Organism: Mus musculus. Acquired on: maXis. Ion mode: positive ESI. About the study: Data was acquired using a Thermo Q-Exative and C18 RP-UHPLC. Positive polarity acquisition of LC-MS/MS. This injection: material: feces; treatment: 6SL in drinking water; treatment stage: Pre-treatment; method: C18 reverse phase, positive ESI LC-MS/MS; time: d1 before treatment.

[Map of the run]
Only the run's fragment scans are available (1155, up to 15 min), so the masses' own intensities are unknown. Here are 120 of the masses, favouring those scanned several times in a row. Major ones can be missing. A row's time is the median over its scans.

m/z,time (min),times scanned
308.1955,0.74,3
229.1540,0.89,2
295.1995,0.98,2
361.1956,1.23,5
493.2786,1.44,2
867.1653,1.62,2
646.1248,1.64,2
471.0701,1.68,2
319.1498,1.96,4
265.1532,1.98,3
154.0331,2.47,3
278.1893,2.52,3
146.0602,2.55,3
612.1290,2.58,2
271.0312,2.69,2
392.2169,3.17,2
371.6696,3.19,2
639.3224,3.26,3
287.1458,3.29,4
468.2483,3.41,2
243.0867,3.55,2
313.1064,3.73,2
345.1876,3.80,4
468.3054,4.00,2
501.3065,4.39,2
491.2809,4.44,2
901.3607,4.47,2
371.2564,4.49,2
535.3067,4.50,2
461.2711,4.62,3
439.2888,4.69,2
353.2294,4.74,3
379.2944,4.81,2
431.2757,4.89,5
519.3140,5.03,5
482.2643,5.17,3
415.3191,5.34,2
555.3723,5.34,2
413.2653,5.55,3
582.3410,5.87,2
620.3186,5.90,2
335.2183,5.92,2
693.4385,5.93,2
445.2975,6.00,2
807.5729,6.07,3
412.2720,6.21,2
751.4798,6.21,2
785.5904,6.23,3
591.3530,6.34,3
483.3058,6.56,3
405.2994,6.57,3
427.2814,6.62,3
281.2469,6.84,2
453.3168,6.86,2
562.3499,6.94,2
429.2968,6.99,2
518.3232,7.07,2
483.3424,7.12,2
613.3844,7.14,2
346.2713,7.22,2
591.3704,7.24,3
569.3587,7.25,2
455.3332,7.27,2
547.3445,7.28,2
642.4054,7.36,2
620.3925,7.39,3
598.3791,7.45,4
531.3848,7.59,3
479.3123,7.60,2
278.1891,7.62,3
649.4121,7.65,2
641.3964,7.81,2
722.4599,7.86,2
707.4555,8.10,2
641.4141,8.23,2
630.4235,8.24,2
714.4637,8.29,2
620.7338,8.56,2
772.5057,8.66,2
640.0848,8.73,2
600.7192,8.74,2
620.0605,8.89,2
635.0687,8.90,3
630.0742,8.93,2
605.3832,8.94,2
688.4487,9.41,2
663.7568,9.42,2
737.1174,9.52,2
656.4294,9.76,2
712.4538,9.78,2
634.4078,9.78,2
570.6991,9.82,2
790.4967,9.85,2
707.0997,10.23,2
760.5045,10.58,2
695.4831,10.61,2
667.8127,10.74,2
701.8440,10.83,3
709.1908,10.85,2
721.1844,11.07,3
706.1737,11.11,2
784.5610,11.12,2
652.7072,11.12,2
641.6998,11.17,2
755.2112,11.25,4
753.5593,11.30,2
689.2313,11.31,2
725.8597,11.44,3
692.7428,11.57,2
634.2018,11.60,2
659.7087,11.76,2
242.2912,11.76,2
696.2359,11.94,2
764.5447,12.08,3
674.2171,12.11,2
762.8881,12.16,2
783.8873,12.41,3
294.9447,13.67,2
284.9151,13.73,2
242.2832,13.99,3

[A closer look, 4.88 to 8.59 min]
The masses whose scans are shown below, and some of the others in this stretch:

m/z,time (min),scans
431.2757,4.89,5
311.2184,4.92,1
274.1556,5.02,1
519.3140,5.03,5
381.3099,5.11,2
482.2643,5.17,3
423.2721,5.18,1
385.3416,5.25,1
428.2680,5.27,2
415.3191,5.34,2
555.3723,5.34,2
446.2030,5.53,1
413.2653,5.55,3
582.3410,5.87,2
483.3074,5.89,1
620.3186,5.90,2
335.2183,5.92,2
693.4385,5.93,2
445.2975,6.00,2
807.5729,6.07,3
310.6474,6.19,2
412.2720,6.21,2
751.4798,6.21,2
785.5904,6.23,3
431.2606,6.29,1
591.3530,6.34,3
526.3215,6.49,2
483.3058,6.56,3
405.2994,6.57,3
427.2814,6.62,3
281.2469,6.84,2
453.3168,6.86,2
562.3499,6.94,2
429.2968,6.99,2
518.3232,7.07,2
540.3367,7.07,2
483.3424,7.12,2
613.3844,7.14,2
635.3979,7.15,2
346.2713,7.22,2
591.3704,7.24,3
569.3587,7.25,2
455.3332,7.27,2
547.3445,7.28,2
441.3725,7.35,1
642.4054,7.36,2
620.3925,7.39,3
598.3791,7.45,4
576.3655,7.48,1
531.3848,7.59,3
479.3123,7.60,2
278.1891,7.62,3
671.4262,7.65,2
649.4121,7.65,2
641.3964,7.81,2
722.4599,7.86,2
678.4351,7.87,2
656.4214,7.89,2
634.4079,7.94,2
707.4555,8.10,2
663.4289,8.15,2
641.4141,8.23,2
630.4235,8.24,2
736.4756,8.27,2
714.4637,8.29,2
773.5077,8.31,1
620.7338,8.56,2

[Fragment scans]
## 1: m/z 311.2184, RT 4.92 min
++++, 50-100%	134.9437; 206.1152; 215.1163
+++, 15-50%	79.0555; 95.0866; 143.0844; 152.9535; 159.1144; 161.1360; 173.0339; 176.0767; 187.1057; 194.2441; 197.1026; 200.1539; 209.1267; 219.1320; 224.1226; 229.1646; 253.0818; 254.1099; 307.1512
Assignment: Ion formula probably C16H32NaO4+. This ion alone may not settle the call. Some main peaks are unassigned, so the spectrum may be mixed.

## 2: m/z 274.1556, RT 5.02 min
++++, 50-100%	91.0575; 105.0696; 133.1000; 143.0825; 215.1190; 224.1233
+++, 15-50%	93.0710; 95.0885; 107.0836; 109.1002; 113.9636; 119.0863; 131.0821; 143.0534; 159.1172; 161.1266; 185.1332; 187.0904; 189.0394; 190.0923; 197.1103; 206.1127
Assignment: Small ions: 159.1172 C12H15+, 119.0863 C9H11+, 105.0696 C8H9+, 93.0710 C7H9+. No confident formula. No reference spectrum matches.

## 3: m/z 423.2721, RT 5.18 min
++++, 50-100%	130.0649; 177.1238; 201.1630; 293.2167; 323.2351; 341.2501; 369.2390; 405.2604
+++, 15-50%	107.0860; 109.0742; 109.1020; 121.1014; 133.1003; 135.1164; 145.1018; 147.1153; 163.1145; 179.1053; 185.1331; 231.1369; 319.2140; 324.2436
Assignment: The ion is C24H39O6+. This scan alone may not settle the call.
Annotated peaks:
107.0860 = C8H11+
109.1020 = C8H13+
121.1014 = C9H13+
133.1003 = C10H13+
135.1164 = C10H15+
145.1018 = C11H13+
179.1053 = C11H15O2+
185.1331 = C14H17+
201.1630 = C15H21+
231.1369 = C15H19O2+
319.2140 = C16H31O6+
323.2351 = C23H31O+
341.2501 = C23H33O2+
405.2604 = C24H37O5+ (loss of H2O)

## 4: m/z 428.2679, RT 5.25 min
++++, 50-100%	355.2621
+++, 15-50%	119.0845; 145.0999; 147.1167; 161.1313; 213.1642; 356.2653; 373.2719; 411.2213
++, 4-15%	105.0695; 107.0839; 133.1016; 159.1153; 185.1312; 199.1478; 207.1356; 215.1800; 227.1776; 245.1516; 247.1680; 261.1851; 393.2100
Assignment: Small ions: 147.1167 C11H15+, 133.1016 C10H13+, 105.0695 C8H9+. No confident formula. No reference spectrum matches.

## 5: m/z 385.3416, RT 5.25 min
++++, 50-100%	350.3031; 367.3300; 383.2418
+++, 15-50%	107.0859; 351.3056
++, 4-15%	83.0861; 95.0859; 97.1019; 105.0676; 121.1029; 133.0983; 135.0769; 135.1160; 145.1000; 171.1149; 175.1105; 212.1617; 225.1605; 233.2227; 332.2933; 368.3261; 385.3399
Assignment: Ion formula probably C22H45N2O3+. This scan alone may not settle the call.
Annotated peaks:
83.0861 = C6H11+
95.0859 = C7H11+
97.1019 = C7H13+
107.0859 = C8H11+
133.0983 = C5H13N2O2+
135.0769 = C4H11N2O3+
135.1160 = C10H15+
145.1000 = C11H13+
175.1105 = C12H15O+
233.2227 = C12H29N2O2+
332.2933 = C22H38NO+ (loss of 2 H2O + NH3)
350.3031 = C22H40NO2+ (loss of H2O + NH3)
367.3300 = C22H43N2O2+ (loss of H2O)
385.3399 = C22H45N2O3+ precursor

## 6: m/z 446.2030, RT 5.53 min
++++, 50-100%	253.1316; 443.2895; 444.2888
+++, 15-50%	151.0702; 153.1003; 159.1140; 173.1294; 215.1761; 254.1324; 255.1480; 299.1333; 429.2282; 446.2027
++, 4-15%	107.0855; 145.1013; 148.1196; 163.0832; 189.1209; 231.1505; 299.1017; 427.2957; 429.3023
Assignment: Ion formula probably C24H29N3NaO4+. This ion alone may not settle the call.
Annotated peaks:
107.0855 = C8H11+
145.1013 = C11H13+
151.0702 = C4H11N2O4+
153.1003 = C6H14N2NaO+
163.0832 = C7H12N2NaO+
231.1505 = C14H19N2O+
446.2027 = C24H29N3NaO4+ precursor

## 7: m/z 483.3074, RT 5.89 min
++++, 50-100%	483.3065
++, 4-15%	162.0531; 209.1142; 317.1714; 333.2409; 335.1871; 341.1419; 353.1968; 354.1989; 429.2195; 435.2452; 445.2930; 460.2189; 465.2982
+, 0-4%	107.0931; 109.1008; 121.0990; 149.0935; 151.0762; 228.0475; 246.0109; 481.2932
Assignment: Losses from the precursor: H2O to 465.2982. Small ions: 109.1008 C8H13+. No confident formula. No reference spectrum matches.

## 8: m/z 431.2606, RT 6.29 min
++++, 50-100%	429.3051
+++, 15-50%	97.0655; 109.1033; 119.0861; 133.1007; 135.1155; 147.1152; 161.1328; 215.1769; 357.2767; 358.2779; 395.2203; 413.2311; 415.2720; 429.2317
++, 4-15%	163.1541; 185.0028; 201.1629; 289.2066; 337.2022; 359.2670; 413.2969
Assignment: Small ions: 163.1541 C6H19N4O+, 161.1328 C12H17+, 119.0861 C9H11+, 97.0655 C6H9O+. No confident formula. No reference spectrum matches.

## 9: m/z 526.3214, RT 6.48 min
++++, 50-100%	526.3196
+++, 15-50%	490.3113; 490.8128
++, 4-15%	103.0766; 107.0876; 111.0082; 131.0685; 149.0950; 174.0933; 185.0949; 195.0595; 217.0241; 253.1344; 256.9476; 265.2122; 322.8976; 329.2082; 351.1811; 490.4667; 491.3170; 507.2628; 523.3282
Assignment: Small ions: 111.0082 C5H3O3+, 103.0766 C5H11O2+. No confident formula. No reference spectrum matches.

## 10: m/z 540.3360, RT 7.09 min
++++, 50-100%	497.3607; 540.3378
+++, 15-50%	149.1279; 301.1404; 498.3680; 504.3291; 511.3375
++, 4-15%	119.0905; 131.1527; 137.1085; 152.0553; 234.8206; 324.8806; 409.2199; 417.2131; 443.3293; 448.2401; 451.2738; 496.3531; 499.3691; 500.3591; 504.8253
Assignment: Small ions: 149.1279 C6H17N2O2+, 137.1085 C8H13N2+. No confident formula. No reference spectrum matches.

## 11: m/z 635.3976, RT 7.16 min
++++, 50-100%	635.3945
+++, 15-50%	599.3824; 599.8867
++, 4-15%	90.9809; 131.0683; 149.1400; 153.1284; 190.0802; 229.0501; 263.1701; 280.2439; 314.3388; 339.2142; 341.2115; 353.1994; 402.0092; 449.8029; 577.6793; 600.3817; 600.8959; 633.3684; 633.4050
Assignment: Small ions: 153.1284 C10H17O+, 149.1400 C5H17N4O+. No confident formula. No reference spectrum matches.

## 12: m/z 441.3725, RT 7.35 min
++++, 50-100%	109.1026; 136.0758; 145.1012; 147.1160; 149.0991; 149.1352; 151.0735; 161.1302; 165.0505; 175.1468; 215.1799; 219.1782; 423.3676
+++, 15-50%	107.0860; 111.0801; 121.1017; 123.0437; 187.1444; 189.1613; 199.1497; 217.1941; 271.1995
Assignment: The ion is C30H49O2+. Some main peaks are unassigned, so the spectrum may be mixed.

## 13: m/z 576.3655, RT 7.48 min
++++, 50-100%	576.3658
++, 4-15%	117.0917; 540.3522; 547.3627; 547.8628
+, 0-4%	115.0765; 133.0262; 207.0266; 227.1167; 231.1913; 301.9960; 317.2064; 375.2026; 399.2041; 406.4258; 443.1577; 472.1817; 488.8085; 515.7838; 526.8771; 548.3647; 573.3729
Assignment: Small ions: 117.0917 C6H13O2+, 115.0765 C6H11O2+. No confident formula. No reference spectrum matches.

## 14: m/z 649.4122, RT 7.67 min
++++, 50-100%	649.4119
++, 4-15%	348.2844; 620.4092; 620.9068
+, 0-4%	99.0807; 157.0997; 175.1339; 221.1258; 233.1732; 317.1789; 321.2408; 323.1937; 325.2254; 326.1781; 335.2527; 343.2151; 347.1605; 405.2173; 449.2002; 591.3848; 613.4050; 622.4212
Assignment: No confident formula. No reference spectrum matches.

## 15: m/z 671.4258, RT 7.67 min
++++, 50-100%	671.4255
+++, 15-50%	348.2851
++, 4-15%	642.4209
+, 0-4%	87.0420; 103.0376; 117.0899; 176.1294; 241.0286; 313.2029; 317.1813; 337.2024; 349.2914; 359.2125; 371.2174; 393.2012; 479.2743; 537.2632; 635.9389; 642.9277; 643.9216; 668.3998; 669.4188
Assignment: Small ions: 103.0376 C4H7O3+. No confident formula. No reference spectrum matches.

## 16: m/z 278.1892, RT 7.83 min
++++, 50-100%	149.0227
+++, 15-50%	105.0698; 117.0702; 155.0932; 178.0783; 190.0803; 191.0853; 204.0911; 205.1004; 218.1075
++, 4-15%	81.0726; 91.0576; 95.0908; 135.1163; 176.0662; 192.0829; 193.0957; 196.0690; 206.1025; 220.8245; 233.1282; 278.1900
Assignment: Ion formula probably C20H24N+. Some main peaks are unassigned, so the spectrum may be mixed.

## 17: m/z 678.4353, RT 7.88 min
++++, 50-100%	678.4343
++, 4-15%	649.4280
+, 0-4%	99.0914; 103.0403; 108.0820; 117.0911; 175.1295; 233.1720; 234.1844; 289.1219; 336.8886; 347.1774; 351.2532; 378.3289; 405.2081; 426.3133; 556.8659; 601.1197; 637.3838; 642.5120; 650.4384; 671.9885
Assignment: Losses from the precursor: CO to 650.4384. Small ions: 108.0820 C7H10N+, 99.0914 C5H11N2+. No confident formula. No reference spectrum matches.

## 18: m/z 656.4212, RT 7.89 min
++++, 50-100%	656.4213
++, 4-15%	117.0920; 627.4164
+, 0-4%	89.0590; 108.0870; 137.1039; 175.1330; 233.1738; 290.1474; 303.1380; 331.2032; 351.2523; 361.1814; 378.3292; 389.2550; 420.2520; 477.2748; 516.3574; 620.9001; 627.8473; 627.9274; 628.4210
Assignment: Small ions: 117.0920 C6H13O2+, 89.0590 C4H9O2+. No confident formula. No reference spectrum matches.

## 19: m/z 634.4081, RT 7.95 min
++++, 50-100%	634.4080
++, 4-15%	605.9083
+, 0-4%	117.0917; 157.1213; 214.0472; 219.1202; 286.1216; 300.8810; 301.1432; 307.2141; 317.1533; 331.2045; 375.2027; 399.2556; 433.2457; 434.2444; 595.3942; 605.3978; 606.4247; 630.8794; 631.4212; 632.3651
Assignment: Small ions: 117.0917 C6H13O2+. No confident formula. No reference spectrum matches.

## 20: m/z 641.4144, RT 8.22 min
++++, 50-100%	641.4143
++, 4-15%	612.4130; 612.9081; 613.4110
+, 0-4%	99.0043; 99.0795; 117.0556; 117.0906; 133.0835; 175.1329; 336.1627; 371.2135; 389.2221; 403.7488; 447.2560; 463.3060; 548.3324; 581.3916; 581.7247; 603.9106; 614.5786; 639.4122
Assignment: Losses from the precursor: C2H4O2 to 581.3916. No confident formula. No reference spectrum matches.

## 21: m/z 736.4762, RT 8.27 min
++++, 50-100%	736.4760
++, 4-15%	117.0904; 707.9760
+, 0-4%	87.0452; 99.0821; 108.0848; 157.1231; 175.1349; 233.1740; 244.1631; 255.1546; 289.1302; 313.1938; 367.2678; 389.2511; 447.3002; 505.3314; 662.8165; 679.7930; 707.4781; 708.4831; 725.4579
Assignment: Losses from the precursor: CO to 708.4831. Small ions: 157.1231 C9H17O2+, 87.0452 C4H7O2+. No confident formula. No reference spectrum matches.

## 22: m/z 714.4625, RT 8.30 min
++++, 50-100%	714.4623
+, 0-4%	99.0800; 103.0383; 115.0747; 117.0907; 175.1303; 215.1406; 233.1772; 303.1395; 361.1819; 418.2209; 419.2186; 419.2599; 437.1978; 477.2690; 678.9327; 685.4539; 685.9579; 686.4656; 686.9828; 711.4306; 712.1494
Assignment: Losses from the precursor: CO to 686.4656. Small ions: 103.0383 C4H7O3+. No confident formula. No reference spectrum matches.

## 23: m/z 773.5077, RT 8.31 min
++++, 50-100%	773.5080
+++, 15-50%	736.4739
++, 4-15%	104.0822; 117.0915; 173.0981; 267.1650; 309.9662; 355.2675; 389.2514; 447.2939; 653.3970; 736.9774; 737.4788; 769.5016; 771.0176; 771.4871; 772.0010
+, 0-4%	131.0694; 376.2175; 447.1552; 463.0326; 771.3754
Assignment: Small ions: 104.0822 C3H10N3O+. No confident formula. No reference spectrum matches.

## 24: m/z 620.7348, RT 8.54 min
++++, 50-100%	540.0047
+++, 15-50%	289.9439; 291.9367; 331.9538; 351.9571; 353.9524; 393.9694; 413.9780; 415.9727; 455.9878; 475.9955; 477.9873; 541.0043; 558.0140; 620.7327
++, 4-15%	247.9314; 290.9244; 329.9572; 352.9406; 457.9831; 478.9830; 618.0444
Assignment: Reads as inorganic or metal-containing ion.

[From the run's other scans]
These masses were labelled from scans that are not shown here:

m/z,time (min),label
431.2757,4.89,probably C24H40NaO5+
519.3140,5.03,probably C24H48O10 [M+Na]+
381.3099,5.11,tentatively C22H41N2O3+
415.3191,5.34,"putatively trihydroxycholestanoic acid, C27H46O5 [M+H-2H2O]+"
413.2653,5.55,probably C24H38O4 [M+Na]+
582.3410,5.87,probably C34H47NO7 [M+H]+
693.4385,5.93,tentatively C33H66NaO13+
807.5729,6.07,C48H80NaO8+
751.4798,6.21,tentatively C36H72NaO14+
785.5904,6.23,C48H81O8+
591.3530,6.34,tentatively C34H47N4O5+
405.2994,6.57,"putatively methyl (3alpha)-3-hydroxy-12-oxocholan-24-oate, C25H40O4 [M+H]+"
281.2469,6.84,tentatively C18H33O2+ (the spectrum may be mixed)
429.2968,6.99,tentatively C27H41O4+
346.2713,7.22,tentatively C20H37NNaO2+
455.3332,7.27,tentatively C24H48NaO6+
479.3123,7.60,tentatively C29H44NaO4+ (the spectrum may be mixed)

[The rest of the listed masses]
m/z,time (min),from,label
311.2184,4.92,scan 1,tentatively C16H32NaO4+ (the spectrum may be mixed)
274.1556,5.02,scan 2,unknown
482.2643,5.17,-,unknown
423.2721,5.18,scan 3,probably C24H39O6+
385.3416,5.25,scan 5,tentatively C22H45N2O3+
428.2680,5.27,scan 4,unknown
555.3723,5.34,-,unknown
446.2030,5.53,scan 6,tentatively C24H29N3NaO4+
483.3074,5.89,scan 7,unknown
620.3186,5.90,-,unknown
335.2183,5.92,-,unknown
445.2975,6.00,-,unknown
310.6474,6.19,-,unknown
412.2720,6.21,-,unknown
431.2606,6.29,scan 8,unknown
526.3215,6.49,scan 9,unknown
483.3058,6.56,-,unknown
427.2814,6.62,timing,probably [M+Na]+ of the molecule that gives 405.2994 (C25H40O4)
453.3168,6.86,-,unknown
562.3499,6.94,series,"probably an ethoxylated polymer, in a series with steps of C2H4O"
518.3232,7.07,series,"probably an ethoxylated polymer, in a series with steps of C2H4O"
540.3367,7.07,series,"probably an ethoxylated polymer, in a series with steps of C2H4O"
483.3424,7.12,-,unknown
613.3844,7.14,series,"probably an ethoxylated polymer, in a series with steps of C2H4O"
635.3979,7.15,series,"probably an ethoxylated polymer, in a series with steps of C2H4O"
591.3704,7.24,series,"probably an ethoxylated polymer, in a series with steps of C2H4O"
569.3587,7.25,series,"probably an ethoxylated polymer, in a series with steps of C2H4O"
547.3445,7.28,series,"probably an ethoxylated polymer, in a series with steps of C2H4O"
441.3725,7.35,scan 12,probably C30H49O2+ (the spectrum may be mixed)
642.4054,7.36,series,"probably an ethoxylated polymer, in a series with steps of C2H4O"
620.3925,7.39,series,"probably an ethoxylated polymer, in a series with steps of C2H4O"
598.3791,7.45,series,"probably an ethoxylated polymer, in a series with steps of C2H4O"
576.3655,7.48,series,"probably an ethoxylated polymer, in a series with steps of C2H4O"
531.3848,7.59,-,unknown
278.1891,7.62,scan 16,tentatively C20H24N+ (the spectrum may be mixed)
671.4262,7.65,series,"probably an ethoxylated polymer, in a series with steps of C2H4O"
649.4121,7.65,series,"probably an ethoxylated polymer, in a series with steps of C2H4O"
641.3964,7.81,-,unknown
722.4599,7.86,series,"probably an ethoxylated polymer, in a series with steps of C2H4O"
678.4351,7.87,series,"probably an ethoxylated polymer, in a series with steps of C2H4O"
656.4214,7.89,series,"probably an ethoxylated polymer, in a series with steps of C2H4O"
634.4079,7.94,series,"probably an ethoxylated polymer, in a series with steps of C2H4O"
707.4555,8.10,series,"probably an ethoxylated polymer, in a series with steps of C2H4O"
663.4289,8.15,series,"probably an ethoxylated polymer, in a series with steps of C2H4O"
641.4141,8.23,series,"probably an ethoxylated polymer, in a series with steps of C2H4O"
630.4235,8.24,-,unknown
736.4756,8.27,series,"probably an ethoxylated polymer, in a series with steps of C2H4O"
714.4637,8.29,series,"probably an ethoxylated polymer, in a series with steps of C2H4O"
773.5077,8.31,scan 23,unknown
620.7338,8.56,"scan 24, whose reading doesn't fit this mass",unknown

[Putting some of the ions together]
- At 6.57 min, 2 masses probably come from one molecule, putatively methyl (3alpha)-3-hydroxy-12-oxocholan-24-oate (C25H40O4): 405.2994 [M+H]+ and 427.2814 [M+Na]+.